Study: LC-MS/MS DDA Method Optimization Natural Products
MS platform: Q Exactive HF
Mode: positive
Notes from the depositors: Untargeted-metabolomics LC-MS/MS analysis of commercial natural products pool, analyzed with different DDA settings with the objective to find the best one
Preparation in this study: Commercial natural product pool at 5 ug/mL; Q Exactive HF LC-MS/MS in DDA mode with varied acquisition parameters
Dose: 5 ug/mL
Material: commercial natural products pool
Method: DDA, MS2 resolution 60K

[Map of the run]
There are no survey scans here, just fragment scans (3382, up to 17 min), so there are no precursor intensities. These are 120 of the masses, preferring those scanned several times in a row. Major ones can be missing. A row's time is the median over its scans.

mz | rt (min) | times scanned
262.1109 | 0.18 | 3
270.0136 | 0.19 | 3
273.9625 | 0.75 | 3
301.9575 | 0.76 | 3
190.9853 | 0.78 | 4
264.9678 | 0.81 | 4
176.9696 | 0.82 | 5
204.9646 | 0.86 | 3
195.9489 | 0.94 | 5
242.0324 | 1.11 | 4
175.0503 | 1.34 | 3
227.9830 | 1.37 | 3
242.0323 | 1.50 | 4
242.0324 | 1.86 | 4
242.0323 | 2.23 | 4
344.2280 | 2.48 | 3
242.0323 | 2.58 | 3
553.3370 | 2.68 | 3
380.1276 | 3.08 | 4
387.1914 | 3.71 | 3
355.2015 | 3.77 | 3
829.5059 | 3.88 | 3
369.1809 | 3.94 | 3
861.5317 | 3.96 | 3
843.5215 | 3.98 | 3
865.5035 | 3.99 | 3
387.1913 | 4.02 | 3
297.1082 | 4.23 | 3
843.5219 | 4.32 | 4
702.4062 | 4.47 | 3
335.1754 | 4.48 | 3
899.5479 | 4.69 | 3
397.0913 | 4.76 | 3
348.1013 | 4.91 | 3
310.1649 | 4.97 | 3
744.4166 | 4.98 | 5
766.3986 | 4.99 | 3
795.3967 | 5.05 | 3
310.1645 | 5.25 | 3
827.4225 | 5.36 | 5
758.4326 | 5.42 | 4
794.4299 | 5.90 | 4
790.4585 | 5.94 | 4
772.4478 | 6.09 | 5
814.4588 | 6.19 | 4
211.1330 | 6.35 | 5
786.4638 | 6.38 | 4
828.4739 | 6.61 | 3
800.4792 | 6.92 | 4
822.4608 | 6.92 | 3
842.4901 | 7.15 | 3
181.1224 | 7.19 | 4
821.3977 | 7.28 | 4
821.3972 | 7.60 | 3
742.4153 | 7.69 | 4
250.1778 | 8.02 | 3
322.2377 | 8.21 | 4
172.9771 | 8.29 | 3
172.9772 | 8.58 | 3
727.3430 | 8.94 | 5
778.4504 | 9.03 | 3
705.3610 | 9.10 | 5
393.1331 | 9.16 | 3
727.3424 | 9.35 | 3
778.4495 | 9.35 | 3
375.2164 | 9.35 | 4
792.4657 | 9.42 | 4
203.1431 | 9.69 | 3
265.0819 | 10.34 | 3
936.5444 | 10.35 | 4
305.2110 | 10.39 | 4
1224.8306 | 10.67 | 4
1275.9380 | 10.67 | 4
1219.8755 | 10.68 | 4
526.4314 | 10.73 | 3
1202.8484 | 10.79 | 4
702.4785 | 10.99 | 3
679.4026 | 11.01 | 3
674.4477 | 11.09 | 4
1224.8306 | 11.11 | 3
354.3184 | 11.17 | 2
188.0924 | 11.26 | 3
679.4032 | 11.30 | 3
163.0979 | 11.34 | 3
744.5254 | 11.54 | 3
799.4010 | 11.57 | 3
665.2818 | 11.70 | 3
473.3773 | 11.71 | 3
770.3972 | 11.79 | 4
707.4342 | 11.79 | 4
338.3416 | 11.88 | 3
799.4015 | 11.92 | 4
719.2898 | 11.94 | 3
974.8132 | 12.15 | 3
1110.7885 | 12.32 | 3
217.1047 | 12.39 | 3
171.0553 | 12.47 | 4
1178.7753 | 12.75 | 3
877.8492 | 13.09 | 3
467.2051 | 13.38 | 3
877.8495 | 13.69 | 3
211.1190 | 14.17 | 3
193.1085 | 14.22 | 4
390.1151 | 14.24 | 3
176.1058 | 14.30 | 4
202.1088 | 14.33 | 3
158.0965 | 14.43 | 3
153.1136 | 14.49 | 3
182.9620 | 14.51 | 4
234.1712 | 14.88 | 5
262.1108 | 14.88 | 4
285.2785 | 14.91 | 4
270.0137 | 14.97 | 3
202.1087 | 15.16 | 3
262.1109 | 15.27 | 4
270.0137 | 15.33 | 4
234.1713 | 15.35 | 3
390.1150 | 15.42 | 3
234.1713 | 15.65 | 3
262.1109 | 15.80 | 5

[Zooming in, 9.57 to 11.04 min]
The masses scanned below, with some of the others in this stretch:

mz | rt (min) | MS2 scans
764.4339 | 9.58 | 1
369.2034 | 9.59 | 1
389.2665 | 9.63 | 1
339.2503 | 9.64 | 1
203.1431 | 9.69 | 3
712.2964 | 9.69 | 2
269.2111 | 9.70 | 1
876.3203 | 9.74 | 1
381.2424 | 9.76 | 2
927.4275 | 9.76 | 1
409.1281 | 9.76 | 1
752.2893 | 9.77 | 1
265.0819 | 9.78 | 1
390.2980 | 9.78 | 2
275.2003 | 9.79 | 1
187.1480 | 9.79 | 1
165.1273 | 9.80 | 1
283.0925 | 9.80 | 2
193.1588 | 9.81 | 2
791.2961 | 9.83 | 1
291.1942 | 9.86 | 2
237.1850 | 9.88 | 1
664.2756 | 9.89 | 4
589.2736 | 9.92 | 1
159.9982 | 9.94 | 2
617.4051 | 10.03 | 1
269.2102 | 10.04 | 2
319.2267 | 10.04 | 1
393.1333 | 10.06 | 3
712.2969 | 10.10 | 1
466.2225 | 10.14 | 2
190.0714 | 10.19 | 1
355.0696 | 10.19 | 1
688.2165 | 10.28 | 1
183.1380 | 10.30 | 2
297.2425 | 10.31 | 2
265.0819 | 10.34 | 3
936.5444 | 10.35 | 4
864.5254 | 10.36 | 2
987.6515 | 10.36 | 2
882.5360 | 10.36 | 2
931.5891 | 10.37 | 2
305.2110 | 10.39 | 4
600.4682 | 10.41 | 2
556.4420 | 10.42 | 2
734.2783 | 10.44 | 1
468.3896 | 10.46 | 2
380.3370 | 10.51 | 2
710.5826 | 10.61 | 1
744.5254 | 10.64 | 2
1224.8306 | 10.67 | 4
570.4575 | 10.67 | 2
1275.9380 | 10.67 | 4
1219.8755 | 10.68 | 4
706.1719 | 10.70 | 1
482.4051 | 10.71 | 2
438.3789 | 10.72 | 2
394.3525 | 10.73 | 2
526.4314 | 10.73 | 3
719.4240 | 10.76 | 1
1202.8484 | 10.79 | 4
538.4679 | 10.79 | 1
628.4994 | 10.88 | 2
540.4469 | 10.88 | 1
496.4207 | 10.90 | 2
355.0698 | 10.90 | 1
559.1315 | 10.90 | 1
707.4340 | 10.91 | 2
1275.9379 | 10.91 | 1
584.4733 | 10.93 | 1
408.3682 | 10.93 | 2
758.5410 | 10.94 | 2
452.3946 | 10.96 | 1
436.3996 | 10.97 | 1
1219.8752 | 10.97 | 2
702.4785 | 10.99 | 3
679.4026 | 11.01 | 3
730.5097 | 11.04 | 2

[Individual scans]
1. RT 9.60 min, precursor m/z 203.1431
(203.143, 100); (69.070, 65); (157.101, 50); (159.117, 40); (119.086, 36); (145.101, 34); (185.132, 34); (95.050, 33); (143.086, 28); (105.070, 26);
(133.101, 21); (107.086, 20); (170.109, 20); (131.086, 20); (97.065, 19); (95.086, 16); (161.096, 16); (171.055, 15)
Composition C14H19O+; not identified further.
Assigned peaks:
- 203.143 precursor
- 185.132 C14H17+ (H2O lost)
- 170.109 C13H14+•
- 161.096 C11H13O+ (C3H6 lost)
- 159.117 C12H15+ (C2H4O lost)
- 157.101 C12H13+ (C2H6O lost)
- 145.101 C11H13+ (C3H6O lost)
- 143.086 C11H11+ (C3H8O lost)
- 133.101 C10H13+ (C4H6O lost)
- 131.086 C10H11+ (C4H8O lost)
- 119.086 C9H11+ (C5H8O lost)
- 107.086 C8H11+ (C6H8O lost)
- 105.070 C8H9+ (C6H10O lost)
- 97.065 C6H9O+ (C8H10 lost)
- 95.086 C7H11+ (C7H8O lost)
- 95.050 C6H7O+ (C8H12 lost)
- 69.070 C5H9+ (C9H10O lost)

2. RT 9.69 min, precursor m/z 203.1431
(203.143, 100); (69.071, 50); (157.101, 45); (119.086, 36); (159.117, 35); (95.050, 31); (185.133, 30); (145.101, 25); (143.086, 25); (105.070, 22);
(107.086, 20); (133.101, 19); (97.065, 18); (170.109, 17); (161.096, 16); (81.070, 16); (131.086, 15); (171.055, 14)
Composition C14H19O+; not identified further.
Assigned peaks:
- 203.143 precursor
- 185.133 C14H17+ (H2O lost)
- 170.109 C13H14+•
- 161.096 C11H13O+ (C3H6 lost)
- 159.117 C12H15+ (C2H4O lost)
- 157.101 C12H13+ (C2H6O lost)
- 145.101 C11H13+ (C3H6O lost)
- 143.086 C11H11+ (C3H8O lost)
- 133.101 C10H13+ (C4H6O lost)
- 131.086 C10H11+ (C4H8O lost)
- 119.086 C9H11+ (C5H8O lost)
- 107.086 C8H11+ (C6H8O lost)
- 105.070 C8H9+ (C6H10O lost)
- 97.065 C6H9O+ (C8H10 lost)
- 95.050 C6H7O+ (C8H12 lost)
- 81.070 C6H9+ (C8H10O lost)
- 69.071 C5H9+ (C9H10O lost)

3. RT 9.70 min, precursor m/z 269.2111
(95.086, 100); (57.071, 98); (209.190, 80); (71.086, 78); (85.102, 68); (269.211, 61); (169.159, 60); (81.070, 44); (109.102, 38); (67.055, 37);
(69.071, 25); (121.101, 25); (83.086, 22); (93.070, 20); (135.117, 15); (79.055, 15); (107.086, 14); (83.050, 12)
Composition C16H29O3+; not identified further.
Assigned peaks:
- 269.211 precursor
- 209.190 C14H25O+ (C2H4O2 lost)
- 169.159 C11H21O+ (C5H8O2 lost)
- 135.117 C10H15+ (C6H14O3 lost)
- 121.101 C9H13+ (C7H16O3 lost)
- 109.102 C8H13+ (C8H16O3 lost)
- 107.086 C8H11+ (C8H18O3 lost)
- 95.086 C7H11+ (C9H18O3 lost)
- 93.070 C7H9+ (C9H20O3 lost)
- 85.102 C6H13+ (C10H16O3 lost)
- 83.086 C6H11+ (C10H18O3 lost)
- 83.050 C5H7O+ (C11H22O2 lost)
- 81.070 C6H9+ (C10H20O3 lost)
- 79.055 C6H7+ (C10H22O3 lost)
- 71.086 C5H11+ (C11H18O3 lost)
- 69.071 C5H9+
- 67.055 C5H7+
- 57.071 C4H9+

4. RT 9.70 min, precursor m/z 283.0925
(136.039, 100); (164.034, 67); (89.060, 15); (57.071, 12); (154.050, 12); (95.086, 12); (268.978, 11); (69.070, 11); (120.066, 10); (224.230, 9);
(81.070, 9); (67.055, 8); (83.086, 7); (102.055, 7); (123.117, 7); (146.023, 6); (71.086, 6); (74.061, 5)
C12H15N2O6+; most likely C12H14N2O6 as [M+H]+. No structure assigned.
Assigned peaks:
- 164.034 C8H6NO3+ (C4H9NO3 lost)
- 154.050 C7H8NO3+ (C5H7NO3 lost)
- 136.039 C7H6NO2+ (C5H9NO4 lost)
- 123.117 C9H15+ (C3N2O6 lost)
- 120.066 C4H10NO3+ (C8H5NO3 lost)
- 102.055 C4H8NO2+ (C8H7NO4 lost)
- 95.086 C7H11+ (C5H4N2O6 lost)
- 89.060 C4H9O2+ (C8H6N2O4 lost)
- 83.086 C6H11+
- 81.070 C6H9+
- 74.061 C3H8NO+
- 71.086 C5H11+
- 69.070 C5H9+
- 67.055 C5H7+
- 57.071 C4H9+
Possible structures for C12H14N2O6 [M+H]+ (probability):
- N-(3-formamido-2-hydroxybenzoyl)-l-threonine, CC(O)C(NC(=O)c1cccc(NC=O)c1O)C(=O)O 0.53
- CC(OC(=O)c1cccc(NC=O)c1O)C(N)C(=O)O (in silico) 0.04
- COC(=O)C(CO)NC(=O)c1cccc(NC=O)c1O 0.04
- something else 0.39

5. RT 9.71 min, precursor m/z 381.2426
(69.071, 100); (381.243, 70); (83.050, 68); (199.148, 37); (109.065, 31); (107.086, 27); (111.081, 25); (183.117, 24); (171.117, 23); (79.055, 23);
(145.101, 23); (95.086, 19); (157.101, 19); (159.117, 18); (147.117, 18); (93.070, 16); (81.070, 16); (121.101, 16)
Composition C25H33O3+; not identified further.
Assigned peaks:
- 381.243 precursor
- 199.148 C15H19+ (C10H14O3 lost)
- 183.117 C14H15+ (C11H18O3 lost)
- 171.117 C13H15+
- 159.117 C12H15+
- 157.101 C12H13+
- 147.117 C11H15+
- 145.101 C11H13+
- 121.101 C9H13+
- 111.081 C7H11O+
- 109.065 C7H9O+
- 107.086 C8H11+
- 95.086 C7H11+
- 93.070 C7H9+
- 83.050 C5H7O+
- 81.070 C6H9+
- 79.055 C6H7+
- 69.071 C5H9+

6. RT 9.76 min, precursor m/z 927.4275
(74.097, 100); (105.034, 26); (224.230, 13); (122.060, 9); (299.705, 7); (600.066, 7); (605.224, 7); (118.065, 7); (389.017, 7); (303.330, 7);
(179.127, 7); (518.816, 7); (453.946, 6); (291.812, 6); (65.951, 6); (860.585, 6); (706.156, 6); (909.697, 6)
Ion formula probably C51H63N2O14+.
Assigned peaks:
- 605.224 C30H37O13+
- 179.127 C8H19O4+
- 122.060 C7H8NO+
- 118.065 C8H8N+
- 105.034 C7H5O+
- 74.097 C4H12N+
Possible structures for C51H59NO14 [M+NH4]+ (probability):
- CC(=O)OC1C(=O)C2(C)C(O)CC3OCC3(OC(C)=O)C2C(OC(=O)c2ccccc2)C2(O)CC(OC(=O)C(OC(C)(C)C)C(NC(=O)c3ccccc3)c3ccccc3)C(C)=C1C2(C)C 0.13
- CC(=O)OC1C(=O)C2(C)C(O)CC3OCC3(OC(C)=O)C2C(OC(=O)c2ccccc2)C2(O)CC(OC(=O)C(O)C(NC(=O)c3ccc(C(C)(C)C)cc3)c3ccccc3)C(C)=C1C2(C)C 0.05
- CC(=O)OC12COC1CC(OC(=O)c1ccccc1)C1(C)C(=O)C(O)C3=C(C)C(OC(=O)C(C)C(NC(=O)OC(C)(C)C)c4ccccc4)CC(O)(C(OC(=O)c4ccccc4)C21)C3(C)C 0.04
- CCCCCC(=O)OC1C(=O)C2(C)C(O)CC3OCC3(OC(C)=O)C2C(OC(=O)c2ccccc2)C2(O)CC(OC(=O)C(O)C(NC(=O)c3ccccc3)c3ccccc3)C(C)=C1C2(C)C 0.03
- something else 0.75

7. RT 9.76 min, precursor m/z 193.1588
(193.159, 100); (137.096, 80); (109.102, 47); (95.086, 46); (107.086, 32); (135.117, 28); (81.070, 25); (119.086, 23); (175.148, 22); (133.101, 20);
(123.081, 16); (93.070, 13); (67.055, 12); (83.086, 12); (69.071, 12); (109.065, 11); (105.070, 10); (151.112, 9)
C13H21O+; most likely C13H20O as [M+H]+. No structure assigned.
Assigned peaks:
- 193.159 precursor
- 175.148 C13H19+ (H2O lost)
- 151.112 C10H15O+ (C3H6 lost)
- 137.096 C9H13O+ (C4H8 lost)
- 135.117 C10H15+ (C3H6O lost)
- 133.101 C10H13+ (C3H8O lost)
- 123.081 C8H11O+ (C5H10 lost)
- 119.086 C9H11+ (C4H10O lost)
- 109.102 C8H13+ (C5H8O lost)
- 109.065 C7H9O+ (C6H12 lost)
- 107.086 C8H11+ (C5H10O lost)
- 105.070 C8H9+ (C5H12O lost)
- 95.086 C7H11+ (C6H10O lost)
- 93.070 C7H9+ (C6H12O lost)
- 83.086 C6H11+ (C7H10O lost)
- 81.070 C6H9+ (C7H12O lost)
- 69.071 C5H9+ (C8H12O lost)
- 67.055 C5H7+ (C8H14O lost)
Possible structures for C13H20O [M+H]+ (probability):
- beta-ionone, CC(=O)C=CC1=C(C)CCCC1(C)C 0.29
- 2-methyl-3-(2,6,6-trimethylcyclohex-2-en-1-yl)prop-2-enal, CC(C=O)=CC1C(C)=CCCC1(C)C 0.04
- 3a,6-dimethyl-6a-propan-2-yl-3,4-dihydro-1H-pentalen-2-one, CC1=CCC2(C)CC(=O)CC12C(C)C 0.04
- CC(C)=C1CCC2(C)CC(=O)CC12C 0.03
- something else 0.60

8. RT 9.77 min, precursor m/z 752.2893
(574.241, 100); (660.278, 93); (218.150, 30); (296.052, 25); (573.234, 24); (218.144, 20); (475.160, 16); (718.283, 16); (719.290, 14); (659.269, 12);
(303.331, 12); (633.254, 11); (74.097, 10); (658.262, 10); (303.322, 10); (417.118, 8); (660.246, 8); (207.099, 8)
C37H47NNaO14+; most likely C37H47NO14 as [M+Na]+. No structure assigned.
Assigned peaks:
- 660.278 C35H43NNaO10+ (C2H4O4 lost)
- 660.246 C36H38NO11+
- 658.262 C35H41NNaO10+ (C2H6O4 lost)
- 574.241 C31H37NNaO8+ (C6H10O6 lost)
- 573.234 C30H37O11+ (C7H10NNaO3 lost)
- 475.160 C24H27O10+
- 417.118 C21H21O9+
- 296.052 C14H11NNaO5+
- 207.099 C10H16NaO3+
- 74.097 C4H12N+

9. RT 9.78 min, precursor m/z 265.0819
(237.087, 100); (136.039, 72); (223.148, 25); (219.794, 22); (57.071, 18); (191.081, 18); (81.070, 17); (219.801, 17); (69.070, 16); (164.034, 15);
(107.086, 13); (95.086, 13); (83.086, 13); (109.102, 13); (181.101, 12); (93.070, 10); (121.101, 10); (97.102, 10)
Ion formula probably C12H13N2O5+.
Assigned peaks:
- 237.087 C11H13N2O4+ (CO lost)
- 191.081 C10H11N2O2+ (C2H2O3 lost)
- 164.034 C8H6NO3+ (C4H7NO2 lost)
- 136.039 C7H6NO2+ (C5H7NO3 lost)
- 121.101 C9H13+ (C3N2O5 lost)
- 107.086 C8H11+ (C4H2N2O5 lost)
- 93.070 C7H9+ (C5H4N2O5 lost)
- 81.070 C6H9+ (C6H4N2O5 lost)
- 69.070 C5H9+ (C7H4N2O5 lost)
- 57.071 C4H9+

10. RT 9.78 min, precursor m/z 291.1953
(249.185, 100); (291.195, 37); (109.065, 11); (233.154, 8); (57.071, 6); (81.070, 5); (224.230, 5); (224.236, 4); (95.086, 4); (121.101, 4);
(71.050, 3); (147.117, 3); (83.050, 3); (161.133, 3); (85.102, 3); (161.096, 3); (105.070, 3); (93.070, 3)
Composition C18H27O3+; not identified further.
Assigned peaks:
- 291.195 precursor
- 249.185 C16H25O2+ (C2H2O lost)
- 233.154 C15H21O2+ (C3H6O lost)
- 109.065 C7H9O+ (C11H18O2 lost)
- 81.070 C6H9+
- 57.071 C4H9+

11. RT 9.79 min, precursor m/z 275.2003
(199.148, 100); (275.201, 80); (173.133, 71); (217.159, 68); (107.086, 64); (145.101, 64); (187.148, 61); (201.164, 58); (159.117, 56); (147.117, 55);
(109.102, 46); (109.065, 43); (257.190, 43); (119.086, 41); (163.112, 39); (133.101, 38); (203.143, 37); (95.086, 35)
Composition C18H27O2+; not identified further.
Assigned peaks:
- 275.201 precursor
- 257.190 C18H25O+ (H2O lost)
- 217.159 C15H21O+ (C3H6O lost)
- 203.143 C14H19O+ (C4H8O lost)
- 201.164 C15H21+ (C3H6O2 lost)
- 199.148 C15H19+ (C3H8O2 lost)
- 187.148 C14H19+ (C4H8O2 lost)
- 173.133 C13H17+ (C5H10O2 lost)
- 163.112 C11H15O+ (C7H12O lost)
- 159.117 C12H15+ (C6H12O2 lost)
- 147.117 C11H15+ (C7H12O2 lost)
- 145.101 C11H13+ (C7H14O2 lost)
- 133.101 C10H13+ (C8H14O2 lost)
- 119.086 C9H11+ (C9H16O2 lost)
- 109.102 C8H13+ (C10H14O2 lost)
- 109.065 C7H9O+ (C11H18O lost)
- 107.086 C8H11+ (C10H16O2 lost)
- 95.086 C7H11+ (C11H16O2 lost)

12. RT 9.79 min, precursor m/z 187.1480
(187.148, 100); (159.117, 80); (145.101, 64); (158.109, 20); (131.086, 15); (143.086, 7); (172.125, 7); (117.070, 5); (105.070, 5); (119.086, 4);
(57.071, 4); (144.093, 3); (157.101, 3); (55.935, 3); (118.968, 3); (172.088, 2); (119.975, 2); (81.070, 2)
Composition C14H19+; not identified further.
Assigned peaks:
- 187.148 precursor
- 159.117 C12H15+ (C2H4 lost)
- 158.109 C12H14+•
- 157.101 C12H13+ (C2H6 lost)
- 145.101 C11H13+ (C3H6 lost)
- 143.086 C11H11+ (C3H8 lost)
- 131.086 C10H11+ (C4H8 lost)
- 119.086 C9H11+ (C5H8 lost)
- 117.070 C9H9+ (C5H10 lost)
- 105.070 C8H9+ (C6H10 lost)
- 57.071 C4H9+ (C10H10 lost)

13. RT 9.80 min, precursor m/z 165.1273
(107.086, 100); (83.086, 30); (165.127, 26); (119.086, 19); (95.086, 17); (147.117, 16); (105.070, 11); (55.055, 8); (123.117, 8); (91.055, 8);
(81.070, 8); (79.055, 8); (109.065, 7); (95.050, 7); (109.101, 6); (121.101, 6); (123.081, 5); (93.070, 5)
Composition C11H17O+; not identified further.
Assigned peaks:
- 165.127 precursor
- 147.117 C11H15+ (H2O lost)
- 123.117 C9H15+ (C2H2O lost)
- 123.081 C8H11O+ (C3H6 lost)
- 121.101 C9H13+ (C2H4O lost)
- 119.086 C9H11+ (C2H6O lost)
- 109.101 C8H13+ (C3H4O lost)
- 109.065 C7H9O+ (C4H8 lost)
- 107.086 C8H11+ (C3H6O lost)
- 105.070 C8H9+ (C3H8O lost)
- 95.086 C7H11+ (C4H6O lost)
- 95.050 C6H7O+ (C5H10 lost)
- 93.070 C7H9+ (C4H8O lost)
- 91.055 C7H7+ (C4H10O lost)
- 83.086 C6H11+ (C5H6O lost)
- 81.070 C6H9+ (C5H8O lost)
- 79.055 C6H7+ (C5H10O lost)
- 55.055 C4H7+ (C7H10O lost)

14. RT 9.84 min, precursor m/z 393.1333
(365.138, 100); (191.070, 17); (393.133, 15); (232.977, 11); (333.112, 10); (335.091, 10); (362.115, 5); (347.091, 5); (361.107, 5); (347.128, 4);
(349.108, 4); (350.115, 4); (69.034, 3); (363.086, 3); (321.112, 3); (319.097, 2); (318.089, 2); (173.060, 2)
Composition C23H21O6+; not identified further. Likely class: Isoflavonoids.
Assigned peaks:
- 393.133 precursor
- 365.138 C22H21O5+ (CO lost)
- 361.107 C22H17O5+ (CH4O lost)
- 347.128 C22H19O4+ (CH2O2 lost)
- 347.091 C21H15O5+ (C2H6O lost)
- 335.091 C20H15O5+ (C3H6O lost)
- 333.112 C21H17O4+ (C2H4O2 lost)
- 191.070 C11H11O3+

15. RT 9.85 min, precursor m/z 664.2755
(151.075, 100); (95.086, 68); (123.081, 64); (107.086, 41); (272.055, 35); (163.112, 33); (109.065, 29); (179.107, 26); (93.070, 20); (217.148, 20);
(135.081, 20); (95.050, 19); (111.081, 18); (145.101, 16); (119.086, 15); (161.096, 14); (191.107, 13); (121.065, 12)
Composition C36H42NO11+; not identified further.
Assigned peaks:
- 272.055 C14H10NO5+
- 191.107 C12H15O2+
- 179.107 C11H15O2+
- 163.112 C11H15O+
- 161.096 C11H13O+
- 151.075 C9H11O2+
- 145.101 C11H13+
- 135.081 C9H11O+
- 123.081 C8H11O+
- 121.065 C8H9O+
- 119.086 C9H11+
- 111.081 C7H11O+
- 109.065 C7H9O+
- 107.086 C8H11+
- 95.086 C7H11+
- 95.050 C6H7O+
- 93.070 C7H9+

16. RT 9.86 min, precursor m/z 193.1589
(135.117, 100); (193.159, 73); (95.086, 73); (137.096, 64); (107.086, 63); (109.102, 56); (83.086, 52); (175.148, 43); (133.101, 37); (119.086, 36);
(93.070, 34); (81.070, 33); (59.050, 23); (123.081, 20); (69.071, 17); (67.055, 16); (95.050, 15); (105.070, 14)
C13H21O+; most likely C13H20O as [M+H]+. No structure assigned.
Assigned peaks:
- 193.159 precursor
- 175.148 C13H19+ (H2O lost)
- 137.096 C9H13O+ (C4H8 lost)
- 135.117 C10H15+ (C3H6O lost)
- 133.101 C10H13+ (C3H8O lost)
- 123.081 C8H11O+ (C5H10 lost)
- 119.086 C9H11+ (C4H10O lost)
- 109.102 C8H13+ (C5H8O lost)
- 107.086 C8H11+ (C5H10O lost)
- 105.070 C8H9+ (C5H12O lost)
- 95.086 C7H11+ (C6H10O lost)
- 95.050 C6H7O+ (C7H14 lost)
- 93.070 C7H9+ (C6H12O lost)
- 83.086 C6H11+ (C7H10O lost)
- 81.070 C6H9+ (C7H12O lost)
- 69.071 C5H9+ (C8H12O lost)
- 67.055 C5H7+ (C8H14O lost)
- 59.050 C3H7O+ (C10H14 lost)
Possible structures for C13H20O [M+H]+ (probability):
- beta-ionone, CC(=O)C=CC1=C(C)CCCC1(C)C 0.29
- 2-methyl-3-(2,6,6-trimethylcyclohex-2-en-1-yl)prop-2-enal, CC(C=O)=CC1C(C)=CCCC1(C)C 0.04
- 3a,6-dimethyl-6a-propan-2-yl-3,4-dihydro-1H-pentalen-2-one, CC1=CCC2(C)CC(=O)CC12C(C)C 0.04
- CC(C)=C1CCC2(C)CC(=O)CC12C 0.03
- something else 0.60

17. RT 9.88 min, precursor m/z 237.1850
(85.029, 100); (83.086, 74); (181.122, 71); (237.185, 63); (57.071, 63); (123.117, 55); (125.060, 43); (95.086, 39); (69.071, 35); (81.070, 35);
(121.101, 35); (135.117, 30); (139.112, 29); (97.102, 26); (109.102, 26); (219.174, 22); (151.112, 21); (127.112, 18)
C15H25O2+; most likely C15H24O2 as [M+H]+. No structure assigned.
Assigned peaks:
- 237.185 precursor
- 219.174 C15H23O+ (H2O lost)
- 181.122 C11H17O2+ (C4H8 lost)
- 151.112 C10H15O+ (C5H10O lost)
- 139.112 C9H15O+ (C6H10O lost)
- 135.117 C10H15+ (C5H10O2 lost)
- 127.112 C8H15O+ (C7H10O lost)
- 125.060 C7H9O2+ (C8H16 lost)
- 123.117 C9H15+ (C6H10O2 lost)
- 121.101 C9H13+ (C6H12O2 lost)
- 109.102 C8H13+ (C7H12O2 lost)
- 97.102 C7H13+ (C8H12O2 lost)
- 95.086 C7H11+ (C8H14O2 lost)
- 85.029 C4H5O2+ (C11H20 lost)
- 83.086 C6H11+ (C9H14O2 lost)
- 81.070 C6H9+ (C9H16O2 lost)
- 69.071 C5H9+ (C10H16O2 lost)
- 57.071 C4H9+ (C11H16O2 lost)

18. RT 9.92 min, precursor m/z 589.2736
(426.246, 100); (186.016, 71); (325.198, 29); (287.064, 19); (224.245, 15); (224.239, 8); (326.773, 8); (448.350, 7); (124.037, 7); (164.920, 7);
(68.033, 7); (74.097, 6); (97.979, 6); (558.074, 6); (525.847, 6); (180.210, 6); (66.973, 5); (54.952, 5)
Composition C28H42N2NaO10+; not identified further. This ion alone may not settle the call.
Assigned peaks:
- 426.246 C20H37NNaO7+ (C8H5NO3 lost)
- 287.064 C12H12N2NaO5+
- 186.016 C8H5NNaO3+
- 124.037 C4H7NNaO2+
- 74.097 C4H12N+

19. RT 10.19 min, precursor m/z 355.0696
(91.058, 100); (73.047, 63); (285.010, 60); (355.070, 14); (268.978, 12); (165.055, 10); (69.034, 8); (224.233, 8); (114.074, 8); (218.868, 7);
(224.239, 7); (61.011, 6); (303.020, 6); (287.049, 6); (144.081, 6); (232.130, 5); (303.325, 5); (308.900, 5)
Reads as siloxane background ion.

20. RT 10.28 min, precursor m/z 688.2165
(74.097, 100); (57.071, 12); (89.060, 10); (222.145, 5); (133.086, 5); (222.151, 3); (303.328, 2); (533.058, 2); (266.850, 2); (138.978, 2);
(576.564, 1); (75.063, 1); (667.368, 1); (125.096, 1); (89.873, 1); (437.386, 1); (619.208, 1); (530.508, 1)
By mass alone: 133.086 C6H13O3+, 89.060 C4H9O2+. No formula scored well. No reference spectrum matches.

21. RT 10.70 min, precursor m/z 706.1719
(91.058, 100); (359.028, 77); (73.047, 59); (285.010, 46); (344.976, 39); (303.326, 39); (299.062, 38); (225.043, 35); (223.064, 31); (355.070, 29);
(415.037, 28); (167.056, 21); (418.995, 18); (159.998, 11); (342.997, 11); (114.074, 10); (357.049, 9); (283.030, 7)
Reads as siloxane background ion.

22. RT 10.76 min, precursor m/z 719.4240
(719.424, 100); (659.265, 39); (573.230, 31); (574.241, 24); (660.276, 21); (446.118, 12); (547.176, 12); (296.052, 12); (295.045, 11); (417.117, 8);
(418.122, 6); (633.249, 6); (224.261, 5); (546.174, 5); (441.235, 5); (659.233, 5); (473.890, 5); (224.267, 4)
Ion formula probably C40H60N2NaO8+. This ion alone may not settle the call.

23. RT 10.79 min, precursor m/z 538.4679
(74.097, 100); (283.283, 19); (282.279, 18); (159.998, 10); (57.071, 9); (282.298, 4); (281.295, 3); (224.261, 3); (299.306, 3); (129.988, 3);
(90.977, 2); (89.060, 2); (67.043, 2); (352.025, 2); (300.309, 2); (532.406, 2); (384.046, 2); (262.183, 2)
Ion formula probably C29H64NO7+. A better scan would help confirm this.
Assigned peaks:
- 282.279 C18H36NO+
- 57.071 C4H9+

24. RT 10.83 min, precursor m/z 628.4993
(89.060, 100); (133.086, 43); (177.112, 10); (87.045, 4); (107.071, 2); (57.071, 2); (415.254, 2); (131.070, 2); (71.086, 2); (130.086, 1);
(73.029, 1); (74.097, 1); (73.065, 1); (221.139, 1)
[M+NH4]+ of C32H66O10; a weak lead is CCCCCCCCCCCCCCOCCOCCOCCOCCOCCOCCOCCOCCOCCO or something close to it. Likely class: Organooxygen compounds.
Assigned peaks:
- 177.112 C8H17O4+
- 133.086 C6H13O3+
- 89.060 C4H9O2+
- 87.045 C4H7O2+

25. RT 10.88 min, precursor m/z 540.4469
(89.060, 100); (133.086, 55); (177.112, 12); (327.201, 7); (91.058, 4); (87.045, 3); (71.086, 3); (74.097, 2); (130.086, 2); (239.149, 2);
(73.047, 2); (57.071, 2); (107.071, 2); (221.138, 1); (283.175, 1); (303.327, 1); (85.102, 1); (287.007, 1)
[M+NH4]+ of C28H58O8; a weak lead is CCCCCCCCCCCCCCOCCOCCOCCOCCOCCOCCOCCO or something close to it. Likely class: Organooxygen compounds.
Assigned peaks:
- 327.201 C14H31O8+

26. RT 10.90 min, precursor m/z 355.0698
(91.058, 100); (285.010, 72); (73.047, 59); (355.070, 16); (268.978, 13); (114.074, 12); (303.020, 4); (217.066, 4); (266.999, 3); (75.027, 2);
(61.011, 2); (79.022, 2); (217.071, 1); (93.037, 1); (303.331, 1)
Reads as siloxane background ion.

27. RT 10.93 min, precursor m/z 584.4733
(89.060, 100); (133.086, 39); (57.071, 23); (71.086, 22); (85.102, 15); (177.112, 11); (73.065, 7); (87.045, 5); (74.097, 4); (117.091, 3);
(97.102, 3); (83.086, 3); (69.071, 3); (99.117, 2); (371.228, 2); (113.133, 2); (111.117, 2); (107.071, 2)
[M+NH4]+ of C30H62O9; a weak lead is CCCCCCCCCCCCCCOCCOCCOCCOCCOCCOCCOCCOCCO or something close to it. Likely class: Organooxygen compounds.
Assigned peaks:
- 177.112 C8H17O4+
- 133.086 C6H13O3+
- 89.060 C4H9O2+
- 87.045 C4H7O2+
- 85.102 C6H13+
- 73.065 C4H9O+
- 71.086 C5H11+
- 57.071 C4H9+

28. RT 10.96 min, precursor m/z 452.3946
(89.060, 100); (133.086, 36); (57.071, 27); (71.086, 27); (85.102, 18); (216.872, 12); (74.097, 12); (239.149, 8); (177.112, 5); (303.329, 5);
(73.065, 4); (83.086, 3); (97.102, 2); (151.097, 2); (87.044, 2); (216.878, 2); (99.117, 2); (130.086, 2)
[M+NH4]+ of C24H50O6; a weak lead is CCCCCCCCCCCCCCOCCOCCOCCOCCOCCO or something close to it. Likely class: Organooxygen compounds.
Assigned peaks:
- 239.149 C10H23O6+
- 85.102 C6H13+
- 71.086 C5H11+
- 57.071 C4H9+

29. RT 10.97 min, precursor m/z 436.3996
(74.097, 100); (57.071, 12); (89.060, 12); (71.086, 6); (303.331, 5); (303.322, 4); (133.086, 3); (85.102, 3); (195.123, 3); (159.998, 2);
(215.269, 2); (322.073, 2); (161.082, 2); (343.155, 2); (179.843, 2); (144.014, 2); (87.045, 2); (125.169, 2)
Ion formula probably C24H54NO5+. Likely class: Organooxygen compounds.
Assigned peaks:
- 71.086 C5H11+
- 57.071 C4H9+

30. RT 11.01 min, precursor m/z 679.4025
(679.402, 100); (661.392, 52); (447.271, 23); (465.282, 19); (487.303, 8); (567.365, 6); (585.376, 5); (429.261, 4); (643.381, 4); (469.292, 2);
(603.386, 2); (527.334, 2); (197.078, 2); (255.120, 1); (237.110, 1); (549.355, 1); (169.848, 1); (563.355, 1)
[M+Na]+ of C35H60O11; a weak lead is Monensin B, COC(C(C)C(=O)O)C(C)C1OC2(CCC(C)(C3CCC(C)(C4OC(C5OC(O)(CO)C(C)CC5C)CC4C)O3)O2)CC(O)C1C or something close to it. Likely class: Fatty Acyls.
Assigned peaks:
- 679.402 precursor
- 661.392 C35H58NaO10+ (H2O lost)
- 585.376 C33H54NaO7+ (C2H6O4 lost)
- 487.303 C27H44NaO6+ (C8H16O5 lost)
- 469.292 C27H42NaO5+
- 465.282 C24H42NaO7+
- 447.271 C24H40NaO6+
- 429.261 C24H38NaO5+
Possible structures for C35H60O11 [M+Na]+ (probability):
- Monensin B, COC(C(C)C(=O)O)C(C)C1OC2(CCC(C)(C3CCC(C)(C4OC(C5OC(O)(CO)C(C)CC5C)CC4C)O3)O2)CC(O)C1C 0.43
- something else 0.57

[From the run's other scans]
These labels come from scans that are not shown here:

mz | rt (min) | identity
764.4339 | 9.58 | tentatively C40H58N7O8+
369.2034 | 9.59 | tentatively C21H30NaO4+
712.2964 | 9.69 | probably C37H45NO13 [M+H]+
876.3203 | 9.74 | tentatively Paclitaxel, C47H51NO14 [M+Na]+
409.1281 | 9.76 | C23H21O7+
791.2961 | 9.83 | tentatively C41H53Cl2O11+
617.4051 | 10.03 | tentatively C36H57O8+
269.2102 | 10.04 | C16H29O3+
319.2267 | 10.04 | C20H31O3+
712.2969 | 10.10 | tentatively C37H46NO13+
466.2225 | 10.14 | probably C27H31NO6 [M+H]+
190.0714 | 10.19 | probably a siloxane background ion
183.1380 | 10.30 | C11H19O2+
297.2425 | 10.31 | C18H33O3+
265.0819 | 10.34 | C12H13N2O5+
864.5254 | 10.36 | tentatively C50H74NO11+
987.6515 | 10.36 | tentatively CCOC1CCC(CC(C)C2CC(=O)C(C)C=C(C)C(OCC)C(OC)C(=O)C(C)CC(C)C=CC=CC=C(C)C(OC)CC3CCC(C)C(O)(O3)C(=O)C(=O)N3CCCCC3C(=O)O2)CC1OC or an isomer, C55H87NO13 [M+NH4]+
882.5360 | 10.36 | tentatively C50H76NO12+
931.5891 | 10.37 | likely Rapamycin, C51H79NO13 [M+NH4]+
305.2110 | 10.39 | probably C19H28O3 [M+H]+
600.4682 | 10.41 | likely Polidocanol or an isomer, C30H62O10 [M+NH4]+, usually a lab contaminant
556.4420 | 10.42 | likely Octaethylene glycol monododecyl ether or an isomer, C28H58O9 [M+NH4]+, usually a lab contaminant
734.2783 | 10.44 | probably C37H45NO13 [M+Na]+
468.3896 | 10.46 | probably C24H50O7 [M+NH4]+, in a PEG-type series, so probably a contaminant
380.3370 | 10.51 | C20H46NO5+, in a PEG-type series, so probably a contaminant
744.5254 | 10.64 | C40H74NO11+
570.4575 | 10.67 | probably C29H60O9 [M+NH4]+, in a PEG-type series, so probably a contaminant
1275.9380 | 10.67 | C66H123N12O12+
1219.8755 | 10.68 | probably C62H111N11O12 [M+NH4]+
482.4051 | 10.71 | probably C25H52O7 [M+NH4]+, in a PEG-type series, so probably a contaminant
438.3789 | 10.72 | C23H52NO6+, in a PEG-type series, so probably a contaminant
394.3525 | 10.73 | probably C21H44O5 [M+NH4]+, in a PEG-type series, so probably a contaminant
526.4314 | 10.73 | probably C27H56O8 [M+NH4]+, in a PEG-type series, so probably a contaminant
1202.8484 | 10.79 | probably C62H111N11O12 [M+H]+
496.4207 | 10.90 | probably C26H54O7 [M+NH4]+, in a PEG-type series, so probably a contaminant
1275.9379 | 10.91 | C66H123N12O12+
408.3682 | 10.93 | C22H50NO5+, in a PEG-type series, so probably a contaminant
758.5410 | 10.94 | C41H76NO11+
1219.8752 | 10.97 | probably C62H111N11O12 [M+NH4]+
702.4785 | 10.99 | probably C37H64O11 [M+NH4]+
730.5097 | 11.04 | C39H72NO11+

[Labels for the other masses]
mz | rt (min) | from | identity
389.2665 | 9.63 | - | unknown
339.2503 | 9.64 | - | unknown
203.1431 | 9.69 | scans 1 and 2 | C14H19O+
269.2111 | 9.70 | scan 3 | C16H29O3+
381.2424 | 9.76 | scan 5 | C25H33O3+
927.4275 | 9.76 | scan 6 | tentatively C51H63N2O14+
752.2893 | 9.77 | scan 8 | probably C37H47NO14 [M+Na]+
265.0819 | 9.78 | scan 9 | tentatively C12H13N2O5+
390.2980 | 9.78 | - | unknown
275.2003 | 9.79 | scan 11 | C18H27O2+
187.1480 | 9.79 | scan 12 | C14H19+
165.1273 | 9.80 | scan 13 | C11H17O+
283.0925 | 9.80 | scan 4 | probably C12H14N2O6 [M+H]+
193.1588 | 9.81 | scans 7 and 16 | probably C13H20O [M+H]+
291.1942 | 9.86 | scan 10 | C18H27O3+
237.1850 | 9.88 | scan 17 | probably C15H24O2 [M+H]+
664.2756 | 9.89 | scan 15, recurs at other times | C36H42NO11+ (perhaps background, or a peak's tail)
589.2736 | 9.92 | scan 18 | probably C28H42N2NaO10+
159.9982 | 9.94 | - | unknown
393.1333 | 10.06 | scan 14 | C23H21O6+
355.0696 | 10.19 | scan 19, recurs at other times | probably a siloxane background ion (perhaps background, or a peak's tail)
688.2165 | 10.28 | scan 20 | unknown
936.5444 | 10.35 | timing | probably [M+Na]+ of the molecule that gives 931.5891 (likely Rapamycin)
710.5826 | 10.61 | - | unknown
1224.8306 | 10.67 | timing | probably [M+Na]+ of the molecule that gives 1219.8755 (C62H111N11O12)
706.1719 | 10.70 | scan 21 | probably a siloxane background ion
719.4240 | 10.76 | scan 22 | tentatively C40H60N2NaO8+
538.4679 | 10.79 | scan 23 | tentatively C29H64NO7+
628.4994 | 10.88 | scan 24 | tentatively CCCCCCCCCCCCCCOCCOCCOCCOCCOCCOCCOCCOCCOCCO or an isomer, C32H66O10 [M+NH4]+, usually a lab contaminant
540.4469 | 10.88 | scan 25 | tentatively CCCCCCCCCCCCCCOCCOCCOCCOCCOCCOCCOCCO or an isomer, C28H58O8 [M+NH4]+, usually a lab contaminant
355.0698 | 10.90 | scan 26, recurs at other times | probably a siloxane background ion (perhaps background, or a peak's tail)
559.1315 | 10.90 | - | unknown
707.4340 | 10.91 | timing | probably [M+Na]+ of the molecule that gives 702.4785 (C37H64O11)
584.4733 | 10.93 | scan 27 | tentatively CCCCCCCCCCCCCCOCCOCCOCCOCCOCCOCCOCCOCCO or an isomer, C30H62O9 [M+NH4]+, usually a lab contaminant
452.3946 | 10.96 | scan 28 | tentatively CCCCCCCCCCCCCCOCCOCCOCCOCCOCCO or an isomer, C24H50O6 [M+NH4]+, usually a lab contaminant
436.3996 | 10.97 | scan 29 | tentatively C24H54NO5+, in a PEG-type series, so probably a contaminant
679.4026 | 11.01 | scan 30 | tentatively Monensin B or an isomer, C35H60O11 [M+Na]+

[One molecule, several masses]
- At 10.37 min, 2 masses probably come from one molecule, likely Rapamycin (C51H79NO13): 931.5891 [M+NH4]+ and 936.5444 [M+Na]+.
- At 10.68 min, 2 masses probably come from one molecule, C62H111N11O12: 1219.8755 [M+NH4]+ and 1224.8306 [M+Na]+.
- At 10.99 min, 2 masses probably come from one molecule, C37H64O11: 702.4785 [M+NH4]+ and 707.4340 [M+Na]+.